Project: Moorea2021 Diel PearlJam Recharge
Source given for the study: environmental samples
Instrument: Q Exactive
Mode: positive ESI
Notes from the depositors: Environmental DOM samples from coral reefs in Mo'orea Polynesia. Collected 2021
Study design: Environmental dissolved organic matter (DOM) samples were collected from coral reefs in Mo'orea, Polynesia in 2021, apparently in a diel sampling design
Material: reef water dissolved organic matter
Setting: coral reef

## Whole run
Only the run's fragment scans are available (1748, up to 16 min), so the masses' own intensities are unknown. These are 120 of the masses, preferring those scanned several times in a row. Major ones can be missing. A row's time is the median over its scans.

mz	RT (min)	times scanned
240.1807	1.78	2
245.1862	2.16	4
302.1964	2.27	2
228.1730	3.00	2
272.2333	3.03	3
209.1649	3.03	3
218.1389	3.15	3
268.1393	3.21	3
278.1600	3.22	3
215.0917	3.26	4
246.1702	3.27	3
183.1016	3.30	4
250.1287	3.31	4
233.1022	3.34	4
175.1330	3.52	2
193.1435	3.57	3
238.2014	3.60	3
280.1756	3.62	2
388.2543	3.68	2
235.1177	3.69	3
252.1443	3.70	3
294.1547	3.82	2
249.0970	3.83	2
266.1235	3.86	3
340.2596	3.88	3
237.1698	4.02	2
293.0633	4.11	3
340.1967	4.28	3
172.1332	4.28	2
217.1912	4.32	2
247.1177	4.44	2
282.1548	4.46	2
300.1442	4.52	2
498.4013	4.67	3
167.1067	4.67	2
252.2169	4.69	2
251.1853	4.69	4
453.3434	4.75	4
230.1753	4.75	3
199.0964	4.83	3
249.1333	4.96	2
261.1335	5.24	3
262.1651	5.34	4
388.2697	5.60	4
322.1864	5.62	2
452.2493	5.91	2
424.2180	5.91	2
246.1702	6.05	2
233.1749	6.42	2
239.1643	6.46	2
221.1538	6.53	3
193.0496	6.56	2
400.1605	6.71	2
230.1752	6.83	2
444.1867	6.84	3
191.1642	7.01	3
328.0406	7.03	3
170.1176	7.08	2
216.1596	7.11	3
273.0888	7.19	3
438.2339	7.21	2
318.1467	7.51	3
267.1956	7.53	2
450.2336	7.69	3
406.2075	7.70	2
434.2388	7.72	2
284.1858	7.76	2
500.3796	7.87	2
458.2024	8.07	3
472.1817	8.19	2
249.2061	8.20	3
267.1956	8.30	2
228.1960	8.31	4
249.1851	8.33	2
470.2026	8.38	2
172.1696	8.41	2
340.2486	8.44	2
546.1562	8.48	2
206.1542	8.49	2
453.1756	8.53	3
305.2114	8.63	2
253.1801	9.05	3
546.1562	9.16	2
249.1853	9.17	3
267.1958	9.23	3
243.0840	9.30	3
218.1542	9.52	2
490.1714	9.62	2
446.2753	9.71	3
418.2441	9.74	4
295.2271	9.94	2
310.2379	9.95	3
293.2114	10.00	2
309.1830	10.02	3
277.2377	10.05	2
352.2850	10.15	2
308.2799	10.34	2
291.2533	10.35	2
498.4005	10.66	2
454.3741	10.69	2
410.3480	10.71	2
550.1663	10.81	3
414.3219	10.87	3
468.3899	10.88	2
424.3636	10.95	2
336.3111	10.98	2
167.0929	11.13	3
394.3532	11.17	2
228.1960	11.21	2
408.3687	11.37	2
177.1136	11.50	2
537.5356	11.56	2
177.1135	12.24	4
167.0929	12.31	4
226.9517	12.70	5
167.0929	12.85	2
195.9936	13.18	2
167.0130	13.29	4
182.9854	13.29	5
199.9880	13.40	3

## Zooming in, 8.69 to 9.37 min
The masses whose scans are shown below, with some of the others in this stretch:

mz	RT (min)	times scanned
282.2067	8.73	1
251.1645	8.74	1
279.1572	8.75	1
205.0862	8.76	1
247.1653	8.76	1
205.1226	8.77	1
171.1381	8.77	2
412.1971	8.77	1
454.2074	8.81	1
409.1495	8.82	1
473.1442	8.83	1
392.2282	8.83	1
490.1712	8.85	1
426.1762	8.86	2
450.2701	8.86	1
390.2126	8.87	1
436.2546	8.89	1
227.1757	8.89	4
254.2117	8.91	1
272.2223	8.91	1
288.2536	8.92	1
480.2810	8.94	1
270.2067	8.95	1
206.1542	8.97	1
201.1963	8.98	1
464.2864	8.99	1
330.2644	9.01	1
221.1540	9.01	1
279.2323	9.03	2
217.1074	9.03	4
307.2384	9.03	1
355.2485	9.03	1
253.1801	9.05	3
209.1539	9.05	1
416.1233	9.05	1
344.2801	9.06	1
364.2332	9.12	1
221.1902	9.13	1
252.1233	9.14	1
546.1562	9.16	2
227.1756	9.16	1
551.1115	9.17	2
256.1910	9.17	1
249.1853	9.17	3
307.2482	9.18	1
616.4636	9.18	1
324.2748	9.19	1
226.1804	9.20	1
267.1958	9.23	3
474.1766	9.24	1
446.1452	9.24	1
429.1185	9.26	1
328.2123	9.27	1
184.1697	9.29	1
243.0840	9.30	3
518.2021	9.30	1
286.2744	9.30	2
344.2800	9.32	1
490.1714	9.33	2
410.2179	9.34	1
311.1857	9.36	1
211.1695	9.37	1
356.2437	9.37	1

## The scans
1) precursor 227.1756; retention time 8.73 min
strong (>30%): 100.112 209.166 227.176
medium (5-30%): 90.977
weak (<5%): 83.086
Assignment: Composition C12H23N2O2+; not identified further. Confidence 1.00.
Peak formulas, by exact mass:
227.176: precursor
209.166: C12H21N2O+ (H2O lost)
100.112: C6H14N+ (C6H9NO2 lost)
83.086: C6H11+ (C6H12N2O2 lost)

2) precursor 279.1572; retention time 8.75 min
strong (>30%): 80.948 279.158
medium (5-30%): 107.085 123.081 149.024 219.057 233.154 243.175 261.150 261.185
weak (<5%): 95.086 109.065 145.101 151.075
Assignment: By mass alone: 123.081 C8H11O+, 109.065 C7H9O+, 107.085 C8H11+, 95.086 C7H11+.

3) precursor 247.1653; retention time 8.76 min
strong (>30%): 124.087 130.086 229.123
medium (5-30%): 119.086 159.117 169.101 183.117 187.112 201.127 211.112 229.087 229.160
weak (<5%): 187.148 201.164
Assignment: Tentative composition C11H23N2O4+. The call may need more than this one scan. Confidence 0.71.
Peak formulas, by exact mass:
130.086: C6H12NO2+ (C5H11NO2 lost)
119.086: C9H11+

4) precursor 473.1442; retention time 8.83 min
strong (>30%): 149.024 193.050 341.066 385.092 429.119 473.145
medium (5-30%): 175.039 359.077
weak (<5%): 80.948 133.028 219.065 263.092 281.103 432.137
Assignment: Composition C24H25O10+; not identified further. Confidence 0.96. Likely class: Carboxylic acids and derivatives.
Peak formulas, by exact mass:
473.145: precursor
429.119: C22H21O9+ (C2H4O lost)
385.092: C20H17O8+ (C4H8O2 lost)
359.077: C18H15O8+ (C6H10O2 lost)
341.066: C18H13O7+ (C6H12O3 lost)
193.050: C10H9O4+
175.039: C10H7O3+
149.024: C8H5O3+

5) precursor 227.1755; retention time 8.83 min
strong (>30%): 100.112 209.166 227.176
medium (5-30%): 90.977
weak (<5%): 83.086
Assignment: Composition C12H23N2O2+; not identified further. Confidence 1.00.
Peak formulas, by exact mass:
227.176: precursor
209.166: C12H21N2O+ (H2O lost)
100.112: C6H14N+ (C6H9NO2 lost)
83.086: C6H11+ (C6H12N2O2 lost)

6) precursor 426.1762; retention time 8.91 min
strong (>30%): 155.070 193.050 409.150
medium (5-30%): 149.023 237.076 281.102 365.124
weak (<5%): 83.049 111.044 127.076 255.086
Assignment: C20H28NO9+; most likely C20H24O9 as [M+NH4]+. No structure assigned. Confidence 0.94. Likely class: Carboxylic acids and derivatives.
Peak formulas, by exact mass:
409.150: C20H25O9+ (NH3 lost)
365.124: C18H21O8+ (C2H7NO lost)
281.102: C14H17O6+ (C6H11NO3 lost)
237.076: C12H13O5+ (C8H15NO4 lost)
193.050: C10H9O4+
155.070: C8H11O3+
149.023: C8H5O3+
Structure candidates for C20H24O9 [M+NH4]+, most likely first:
O=C1CCCCC(=O)OCCOC(=O)c2cccc(c2)C(=O)OCCOCCO1 (10%)
O=C1CCCCC(=O)OCCOC(=O)c2ccccc2C(=O)OCCOCCO1 (5%)
something else (85%)

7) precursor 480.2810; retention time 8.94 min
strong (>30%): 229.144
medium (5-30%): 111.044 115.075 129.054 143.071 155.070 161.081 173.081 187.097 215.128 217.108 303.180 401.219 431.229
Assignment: C22H42NO10+; most likely C22H38O10 as [M+NH4]+. No structure assigned. Confidence 0.99. Likely class: Carboxylic acids and derivatives.
Peak formulas, by exact mass:
431.229: C21H35O9+
401.219: C20H33O8+
303.180: C15H27O6+ (C7H15NO4 lost)
229.144: C12H21O4+
217.108: C10H17O5+
215.128: C11H19O4+
187.097: C9H15O4+
173.081: C8H13O4+
161.081: C7H13O4+
155.070: C8H11O3+
143.071: C7H11O3+
129.054: C6H9O3+
115.075: C6H11O2+
111.044: C6H7O2+

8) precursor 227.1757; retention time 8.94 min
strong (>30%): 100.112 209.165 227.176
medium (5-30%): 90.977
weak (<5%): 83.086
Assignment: Composition C12H23N2O2+; not identified further. Confidence 1.00.
Peak formulas, by exact mass:
227.176: precursor
209.165: C12H21N2O+ (H2O lost)
100.112: C6H14N+ (C6H9NO2 lost)

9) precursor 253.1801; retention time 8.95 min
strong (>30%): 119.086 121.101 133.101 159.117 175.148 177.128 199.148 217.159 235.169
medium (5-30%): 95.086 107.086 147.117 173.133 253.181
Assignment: Composition C15H25O3+; not identified further. Confidence 1.00.
Peak formulas, by exact mass:
253.181: precursor
235.169: C15H23O2+ (H2O lost)
217.159: C15H21O+ (2 H2O lost)
199.148: C15H19+ (3 H2O lost)
177.128: C12H17O+ (C3H8O2 lost)
175.148: C13H19+ (C2H6O3 lost)
173.133: C13H17+
159.117: C12H15+
147.117: C11H15+ (C4H10O3 lost)
133.101: C10H13+ (C5H12O3 lost)
121.101: C9H13+ (C6H12O3 lost)
119.086: C9H11+ (C6H14O3 lost)
107.086: C8H11+ (C7H14O3 lost)
95.086: C7H11+ (C8H14O3 lost)

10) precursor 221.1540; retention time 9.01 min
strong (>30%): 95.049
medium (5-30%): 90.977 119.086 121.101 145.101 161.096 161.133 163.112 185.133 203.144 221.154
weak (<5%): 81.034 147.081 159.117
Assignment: Composition C14H21O2+; not identified further. Confidence 1.00.
Peak formulas, by exact mass:
221.154: precursor
203.144: C14H19O+ (H2O lost)
185.133: C14H17+ (2 H2O lost)
163.112: C11H15O+ (C3H6O lost)
161.133: C12H17+ (C2H4O2 lost)
161.096: C11H13O+ (C3H8O lost)
159.117: C12H15+ (C2H6O2 lost)
147.081: C10H11O+ (C4H10O lost)
145.101: C11H13+ (C3H8O2 lost)
121.101: C9H13+ (C5H8O2 lost)
119.086: C9H11+ (C5H10O2 lost)
95.049: C6H7O+ (C8H14O lost)
81.034: C5H5O+ (C9H16O lost)

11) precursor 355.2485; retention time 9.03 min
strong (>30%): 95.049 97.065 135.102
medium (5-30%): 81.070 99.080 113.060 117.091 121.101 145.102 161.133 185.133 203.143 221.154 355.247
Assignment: C20H35O5+; most likely C20H34O5 as [M+H]+. No structure assigned. Confidence 0.76.
Peak formulas, by exact mass:
355.247: precursor
221.154: C14H21O2+ (C6H14O3 lost)
185.133: C14H17+
161.133: C12H17+ (C8H18O5 lost)
145.102: C11H13+
135.102: C6H15O3+
121.101: C9H13+
117.091: C6H13O2+
113.060: C6H9O2+
99.080: C6H11O+
97.065: C6H9O+
95.049: C6H7O+
81.070: C6H9+

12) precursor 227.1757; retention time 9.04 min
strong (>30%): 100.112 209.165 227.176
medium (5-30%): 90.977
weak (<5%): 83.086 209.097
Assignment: Composition C12H23N2O2+; not identified further. Confidence 1.00.
Peak formulas, by exact mass:
227.176: precursor
209.165: C12H21N2O+ (H2O lost)
100.112: C6H14N+ (C6H9NO2 lost)
83.086: C6H11+ (C6H12N2O2 lost)

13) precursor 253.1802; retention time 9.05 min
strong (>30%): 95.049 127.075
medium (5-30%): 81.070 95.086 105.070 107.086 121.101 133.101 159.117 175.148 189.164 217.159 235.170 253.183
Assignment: Composition C15H25O3+; not identified further. Confidence 1.00.
Peak formulas, by exact mass:
253.183: precursor
235.170: C15H23O2+ (H2O lost)
217.159: C15H21O+ (2 H2O lost)
189.164: C14H21+ (CH2O2 + H2O lost)
175.148: C13H19+ (C2H6O3 lost)
159.117: C12H15+
133.101: C10H13+ (C5H12O3 lost)
127.075: C7H11O2+ (C8H14O lost)
121.101: C9H13+ (C6H12O3 lost)
107.086: C8H11+ (C7H14O3 lost)
105.070: C8H9+ (C7H16O3 lost)
95.086: C7H11+ (C8H14O3 lost)
95.049: C6H7O+ (C9H18O2 lost)
81.070: C6H9+ (C9H16O3 lost)

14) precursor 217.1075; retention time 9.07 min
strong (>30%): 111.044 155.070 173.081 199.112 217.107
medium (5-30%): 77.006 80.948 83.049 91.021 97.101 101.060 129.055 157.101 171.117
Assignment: Composition C10H17O5+; not identified further. Confidence 0.99.
Peak formulas, by exact mass:
217.107: precursor
173.081: C8H13O4+ (C2H4O lost)
155.070: C8H11O3+ (C2H6O2 lost)
129.055: C6H9O3+ (C4H8O2 lost)
111.044: C6H7O2+ (C4H10O3 lost)
101.060: C5H9O2+ (C5H8O3 lost)
97.101: C7H13+ (C3H4O5 lost)
83.049: C5H7O+ (C5H10O4 lost)

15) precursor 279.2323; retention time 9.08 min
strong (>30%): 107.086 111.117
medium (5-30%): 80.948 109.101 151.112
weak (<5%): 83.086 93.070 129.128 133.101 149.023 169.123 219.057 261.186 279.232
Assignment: Composition C18H31O2+; not identified further. Confidence 0.99.
Peak formulas, by exact mass:
279.232: precursor
169.123: C10H17O2+ (C8H14 lost)
151.112: C10H15O+ (C8H16O lost)
111.117: C8H15+ (C10H16O2 lost)
109.101: C8H13+ (C10H18O2 lost)
107.086: C8H11+ (C10H20O2 lost)

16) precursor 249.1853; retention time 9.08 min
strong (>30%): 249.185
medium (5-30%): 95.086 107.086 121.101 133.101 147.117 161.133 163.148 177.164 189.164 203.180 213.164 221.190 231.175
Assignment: Composition C16H25O2+; not identified further. Confidence 1.00.
Peak formulas, by exact mass:
249.185: precursor
231.175: C16H23O+ (H2O lost)
221.190: C15H25O+ (CO lost)
213.164: C16H21+ (2 H2O lost)
203.180: C15H23+ (CH2O2 lost)
189.164: C14H21+ (C2H4O2 lost)
177.164: C13H21+ (C3H4O2 lost)
163.148: C12H19+ (C4H6O2 lost)
161.133: C12H17+ (C4H8O2 lost)
147.117: C11H15+ (C5H10O2 lost)
133.101: C10H13+ (C6H12O2 lost)
121.101: C9H13+ (C7H12O2 lost)
107.086: C8H11+ (C8H14O2 lost)
95.086: C7H11+ (C9H14O2 lost)

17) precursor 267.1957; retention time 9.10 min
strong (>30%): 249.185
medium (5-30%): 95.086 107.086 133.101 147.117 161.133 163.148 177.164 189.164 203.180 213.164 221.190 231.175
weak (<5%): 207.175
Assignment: C16H27O3+; most likely C16H26O3 as [M+H]+. No structure assigned. Confidence 0.96.
Peak formulas, by exact mass:
249.185: C16H25O2+ (H2O lost)
231.175: C16H23O+ (2 H2O lost)
221.190: C15H25O+ (CH2O2 lost)
213.164: C16H21+ (3 H2O lost)
207.175: C14H23O+ (C2H4O2 lost)
203.180: C15H23+ (CH2O2 + H2O lost)
189.164: C14H21+ (C2H6O3 lost)
177.164: C13H21+ (C3H6O3 lost)
163.148: C12H19+ (C4H8O3 lost)
161.133: C12H17+ (C4H10O3 lost)
147.117: C11H15+ (C5H12O3 lost)
133.101: C10H13+ (C6H14O3 lost)
107.086: C8H11+ (C8H16O3 lost)
95.086: C7H11+ (C9H16O3 lost)

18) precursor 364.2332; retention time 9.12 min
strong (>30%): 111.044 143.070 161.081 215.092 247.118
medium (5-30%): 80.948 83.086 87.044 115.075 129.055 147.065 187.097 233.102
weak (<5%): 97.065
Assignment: C17H34NO7+; most likely C17H30O7 as [M+NH4]+. No structure assigned. Confidence 0.98. Likely class: Fatty Acyls.
Peak formulas, by exact mass:
247.118: C11H19O6+ (C6H15NO lost)
233.102: C10H17O6+ (C7H17NO lost)
187.097: C9H15O4+ (C8H19NO3 lost)
161.081: C7H13O4+
147.065: C6H11O4+
143.070: C7H11O3+
129.055: C6H9O3+
115.075: C6H11O2+
111.044: C6H7O2+
97.065: C6H9O+
87.044: C4H7O2+
83.086: C6H11+

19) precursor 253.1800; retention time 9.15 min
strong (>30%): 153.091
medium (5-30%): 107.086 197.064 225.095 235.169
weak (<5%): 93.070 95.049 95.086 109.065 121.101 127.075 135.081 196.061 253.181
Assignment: Composition C15H25O3+; not identified further. Confidence 1.00.
Peak formulas, by exact mass:
253.181: precursor
235.169: C15H23O2+ (H2O lost)
153.091: C9H13O2+ (C6H12O lost)
135.081: C9H11O+ (C6H14O2 lost)
109.065: C7H9O+ (C8H16O2 lost)
107.086: C8H11+ (C7H14O3 lost)
93.070: C7H9+ (C8H16O3 lost)

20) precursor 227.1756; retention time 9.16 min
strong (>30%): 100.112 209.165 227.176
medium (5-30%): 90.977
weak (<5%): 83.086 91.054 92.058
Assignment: Composition C12H23N2O2+; not identified further. Confidence 1.00.
Peak formulas, by exact mass:
227.176: precursor
209.165: C12H21N2O+ (H2O lost)
100.112: C6H14N+ (C6H9NO2 lost)

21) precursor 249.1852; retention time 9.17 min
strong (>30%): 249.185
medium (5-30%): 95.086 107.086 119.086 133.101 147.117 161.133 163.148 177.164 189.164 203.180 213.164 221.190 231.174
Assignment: Elutes with scan 17, and the two masses fit one molecule, C16H26O3, as [M+H]+ there and [M+H-H2O]+ here. So this ion is probably C16H25O2+.
Peak formulas, by exact mass:
249.185: precursor
231.174: C16H23O+ (H2O lost)
221.190: C15H25O+ (CO lost)
213.164: C16H21+ (2 H2O lost)
203.180: C15H23+ (CH2O2 lost)
189.164: C14H21+ (C2H4O2 lost)
177.164: C13H21+ (C3H4O2 lost)
163.148: C12H19+ (C4H6O2 lost)
161.133: C12H17+ (C4H8O2 lost)
147.117: C11H15+ (C5H10O2 lost)
133.101: C10H13+ (C6H12O2 lost)
119.086: C9H11+ (C7H14O2 lost)
107.086: C8H11+ (C8H14O2 lost)
95.086: C7H11+ (C9H14O2 lost)

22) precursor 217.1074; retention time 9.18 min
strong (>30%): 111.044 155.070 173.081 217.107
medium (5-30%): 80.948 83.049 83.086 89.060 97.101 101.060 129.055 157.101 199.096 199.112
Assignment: Composition C10H17O5+; not identified further. Confidence 0.95.
Peak formulas, by exact mass:
217.107: precursor
199.096: C10H15O4+ (H2O lost)
173.081: C8H13O4+ (C2H4O lost)
155.070: C8H11O3+ (C2H6O2 lost)
129.055: C6H9O3+ (C4H8O2 lost)
111.044: C6H7O2+ (C4H10O3 lost)
101.060: C5H9O2+ (C5H8O3 lost)
97.101: C7H13+ (C3H4O5 lost)
89.060: C4H9O2+ (C6H8O3 lost)
83.086: C6H11+ (C4H6O5 lost)
83.049: C5H7O+ (C5H10O4 lost)

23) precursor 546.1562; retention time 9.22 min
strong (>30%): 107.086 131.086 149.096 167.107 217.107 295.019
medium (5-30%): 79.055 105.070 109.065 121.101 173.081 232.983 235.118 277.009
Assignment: By mass alone: 149.096 C10H13O+, 131.086 C10H11+, 121.101 C9H13+, 109.065 C7H9O+, 107.086 C8H11+, 105.070 C8H9+, 79.055 C6H7+. Tentative formulas, best first: C21H28N3O14+ 0.15; C17H34NNaO15P+ 0.14.

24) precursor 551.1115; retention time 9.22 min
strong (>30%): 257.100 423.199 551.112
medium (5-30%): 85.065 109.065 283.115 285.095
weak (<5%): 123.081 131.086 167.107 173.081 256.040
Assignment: By mass alone: 109.065 C7H9O+, 85.065 C5H9O+.

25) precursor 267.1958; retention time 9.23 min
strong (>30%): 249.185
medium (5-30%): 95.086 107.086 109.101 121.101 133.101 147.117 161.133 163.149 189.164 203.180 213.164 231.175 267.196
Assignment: C16H27O3+; most likely C16H26O3 as [M+H]+. No structure assigned. Confidence 0.94.
Peak formulas, by exact mass:
267.196: precursor
249.185: C16H25O2+ (H2O lost)
231.175: C16H23O+ (2 H2O lost)
213.164: C16H21+ (3 H2O lost)
203.180: C15H23+ (CH2O2 + H2O lost)
189.164: C14H21+ (C2H6O3 lost)
163.149: C12H19+ (C4H8O3 lost)
161.133: C12H17+ (C4H10O3 lost)
147.117: C11H15+ (C5H12O3 lost)
133.101: C10H13+ (C6H14O3 lost)
121.101: C9H13+ (C7H14O3 lost)
109.101: C8H13+ (C8H14O3 lost)
107.086: C8H11+ (C8H16O3 lost)
95.086: C7H11+ (C9H16O3 lost)

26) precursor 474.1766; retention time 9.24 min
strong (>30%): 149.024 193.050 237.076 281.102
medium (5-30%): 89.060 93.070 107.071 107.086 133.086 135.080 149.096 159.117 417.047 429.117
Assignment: Level 4: C24H28NO9+.
Peak formulas, by exact mass:
281.102: C14H17O6+ (C10H11NO3 lost)
237.076: C12H13O5+
193.050: C10H9O4+
159.117: C12H15+
149.096: C10H13O+
149.024: C8H5O3+
135.080: C9H11O+
133.086: C6H13O3+
107.086: C8H11+
107.071: C4H11O3+
93.070: C7H9+
89.060: C4H9O2+

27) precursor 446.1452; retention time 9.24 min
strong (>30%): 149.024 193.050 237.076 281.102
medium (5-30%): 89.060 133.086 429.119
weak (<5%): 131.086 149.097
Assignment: C22H24NO9+; most likely C22H20O9 as [M+NH4]+. No structure assigned. Confidence 0.99. Likely class: Carboxylic acids and derivatives.
Peak formulas, by exact mass:
429.119: C22H21O9+ (NH3 lost)
281.102: C14H17O6+ (C8H7NO3 lost)
237.076: C12H13O5+
193.050: C10H9O4+
149.024: C8H5O3+
133.086: C6H13O3+
89.060: C4H9O2+
Structure candidates for C22H20O9 [M+NH4]+, most likely first:
O=C1OCCOCCOC(=O)c2ccccc2C(=O)OCCOC(=O)c2ccccc21 (46%)
O=C1OCCOCCOC(=O)c2ccc(cc2)C(=O)OCCOC(=O)c2ccc1cc2 (20%)
something else (34%)

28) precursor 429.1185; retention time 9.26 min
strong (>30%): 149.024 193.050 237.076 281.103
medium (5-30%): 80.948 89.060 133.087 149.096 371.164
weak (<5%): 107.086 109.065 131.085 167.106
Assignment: Elutes with scan 27, and together they fit one molecule, C22H20O9, as [M+NH4]+ there and [M+H]+ here. That would make the ion C22H21O9+.
Peak formulas, by exact mass:
281.103: C14H17O6+ (C8H4O3 lost)
237.076: C12H13O5+ (C10H8O4 lost)
193.050: C10H9O4+
167.106: C10H15O2+
149.096: C10H13O+
149.024: C8H5O3+
133.087: C6H13O3+
131.085: C10H11+
109.065: C7H9O+
107.086: C8H11+
89.060: C4H9O2+

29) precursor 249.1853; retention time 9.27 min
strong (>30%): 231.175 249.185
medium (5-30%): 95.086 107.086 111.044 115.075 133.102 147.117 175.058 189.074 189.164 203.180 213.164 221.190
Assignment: Elutes with scan 17, and together they fit one molecule, C16H26O3, as [M+H]+ there and [M+H-H2O]+ here. That would make the ion C16H25O2+.
Peak formulas, by exact mass:
249.185: precursor
231.175: C16H23O+ (H2O lost)
221.190: C15H25O+ (CO lost)
213.164: C16H21+ (2 H2O lost)
203.180: C15H23+ (CH2O2 lost)
189.164: C14H21+ (C2H4O2 lost)
147.117: C11H15+ (C5H10O2 lost)
133.102: C10H13+ (C6H12O2 lost)
115.075: C6H11O2+ (C10H14 lost)
111.044: C6H7O2+ (C10H18 lost)
107.086: C8H11+ (C8H14O2 lost)
95.086: C7H11+ (C9H14O2 lost)

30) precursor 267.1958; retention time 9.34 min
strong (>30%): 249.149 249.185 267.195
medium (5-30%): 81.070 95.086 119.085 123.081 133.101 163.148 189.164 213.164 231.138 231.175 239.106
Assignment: C16H27O3+; most likely C16H26O3 as [M+H]+. No structure assigned. Confidence 0.89.
Peak formulas, by exact mass:
267.195: precursor
249.185: C16H25O2+ (H2O lost)
231.175: C16H23O+ (2 H2O lost)
213.164: C16H21+ (3 H2O lost)
189.164: C14H21+ (C2H6O3 lost)
163.148: C12H19+ (C4H8O3 lost)
133.101: C10H13+ (C6H14O3 lost)
123.081: C8H11O+ (C8H16O2 lost)
119.085: C9H11+ (C7H16O3 lost)
95.086: C7H11+ (C9H16O3 lost)
81.070: C6H9+ (C10H18O3 lost)
Structure candidates for C16H26O3 [M+H]+, most likely first:
9-(5-propylfuran-2-yl)nonanoic acid, CCCc1ccc(CCCCCCCCC(=O)O)o1 (8%)
3,4-Dimethyl-5-propyl-2-furanheptanoic acid, CCCc1oc(CCCCCCC(=O)O)c(C)c1C (5%)
something else (87%)

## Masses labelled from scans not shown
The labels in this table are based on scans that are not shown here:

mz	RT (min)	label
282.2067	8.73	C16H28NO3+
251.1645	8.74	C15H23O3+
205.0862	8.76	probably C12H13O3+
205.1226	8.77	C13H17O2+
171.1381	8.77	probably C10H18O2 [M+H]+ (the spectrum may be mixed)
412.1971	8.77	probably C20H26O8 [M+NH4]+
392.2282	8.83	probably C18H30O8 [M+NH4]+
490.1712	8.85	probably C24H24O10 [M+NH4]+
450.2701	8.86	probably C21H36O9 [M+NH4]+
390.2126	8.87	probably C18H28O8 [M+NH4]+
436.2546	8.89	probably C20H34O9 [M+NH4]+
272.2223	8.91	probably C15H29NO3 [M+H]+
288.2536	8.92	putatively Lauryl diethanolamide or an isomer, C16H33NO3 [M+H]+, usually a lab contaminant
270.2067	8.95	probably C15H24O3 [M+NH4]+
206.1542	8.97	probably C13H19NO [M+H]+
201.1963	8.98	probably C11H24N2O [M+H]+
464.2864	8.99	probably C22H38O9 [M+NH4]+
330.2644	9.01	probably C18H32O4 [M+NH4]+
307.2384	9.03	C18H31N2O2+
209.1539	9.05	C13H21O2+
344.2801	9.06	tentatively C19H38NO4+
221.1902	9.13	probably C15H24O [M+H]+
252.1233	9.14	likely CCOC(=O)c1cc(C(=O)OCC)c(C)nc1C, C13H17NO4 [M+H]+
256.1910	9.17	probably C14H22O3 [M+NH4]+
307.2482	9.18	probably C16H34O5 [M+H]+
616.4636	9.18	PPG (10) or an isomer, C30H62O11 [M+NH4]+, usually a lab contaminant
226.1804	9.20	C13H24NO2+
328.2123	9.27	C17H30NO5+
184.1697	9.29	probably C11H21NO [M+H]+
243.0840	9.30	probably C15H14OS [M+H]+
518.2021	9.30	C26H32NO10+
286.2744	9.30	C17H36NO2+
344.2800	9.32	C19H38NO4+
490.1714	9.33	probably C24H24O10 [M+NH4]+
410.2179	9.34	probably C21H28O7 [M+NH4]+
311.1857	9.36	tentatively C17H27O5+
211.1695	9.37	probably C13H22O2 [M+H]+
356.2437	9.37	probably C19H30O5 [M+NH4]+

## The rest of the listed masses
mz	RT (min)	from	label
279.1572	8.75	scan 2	unknown
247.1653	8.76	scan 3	tentatively C11H23N2O4+
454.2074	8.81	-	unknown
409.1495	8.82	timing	probably [M+H]+ of the molecule that gives 426.1762 (C20H24O9)
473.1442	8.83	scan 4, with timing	probably [M+H]+ of the molecule that gives 490.1712 (C24H24O10)
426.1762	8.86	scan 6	probably C20H24O9 [M+NH4]+
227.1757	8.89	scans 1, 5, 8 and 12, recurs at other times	C12H23N2O2+ (perhaps background, or a peak's tail)
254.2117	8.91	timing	probably [M+H-H2O]+ of the molecule that gives 272.2223 (C15H29NO3)
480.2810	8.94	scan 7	probably C22H38O10 [M+NH4]+
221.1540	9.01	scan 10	C14H21O2+
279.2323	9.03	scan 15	C18H31O2+
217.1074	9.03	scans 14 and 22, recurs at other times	C10H17O5+ (perhaps background, or a peak's tail)
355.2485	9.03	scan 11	probably C20H34O5 [M+H]+
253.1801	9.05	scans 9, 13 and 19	C15H25O3+
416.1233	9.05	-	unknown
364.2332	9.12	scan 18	probably C17H30O7 [M+NH4]+
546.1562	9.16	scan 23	unknown
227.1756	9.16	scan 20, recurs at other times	C12H23N2O2+ (perhaps background, or a peak's tail)
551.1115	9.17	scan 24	unknown
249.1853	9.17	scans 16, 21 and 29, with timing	probably [M+H-H2O]+ of the molecule that gives 267.1958 (C16H26O3)
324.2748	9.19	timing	probably [M+NH4]+ of the molecule that gives 307.2482 (C16H34O5)
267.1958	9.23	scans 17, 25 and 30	probably C16H26O3 [M+H]+
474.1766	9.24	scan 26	C24H28NO9+
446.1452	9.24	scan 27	probably C22H20O9 [M+NH4]+
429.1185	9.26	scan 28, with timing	probably [M+H]+ of the molecule that gives 446.1452 (C22H20O9)

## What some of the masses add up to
- At 8.85 min, 2 masses probably come from one molecule, C24H24O10: 490.1712 [M+NH4]+ and 473.1442 [M+H]+.
- At 8.86 min, 2 masses probably come from one molecule, C20H24O9: 426.1762 [M+NH4]+ and 409.1495 [M+H]+.
- At 8.91 min, 2 masses probably come from one molecule, C15H29NO3: 272.2223 [M+H]+ and 254.2117 [M+H-H2O]+.
- At 9.18 min, 2 masses probably come from one molecule, C16H34O5: 307.2482 [M+H]+ and 324.2748 [M+NH4]+.
- At 9.23 min, 2 masses probably come from one molecule, C16H26O3: 267.1958 [M+H]+ and 249.1853 [M+H-H2O]+.
- At 9.24 min, 2 masses probably come from one molecule, C22H20O9: 446.1452 [M+NH4]+ and 429.1185 [M+H]+.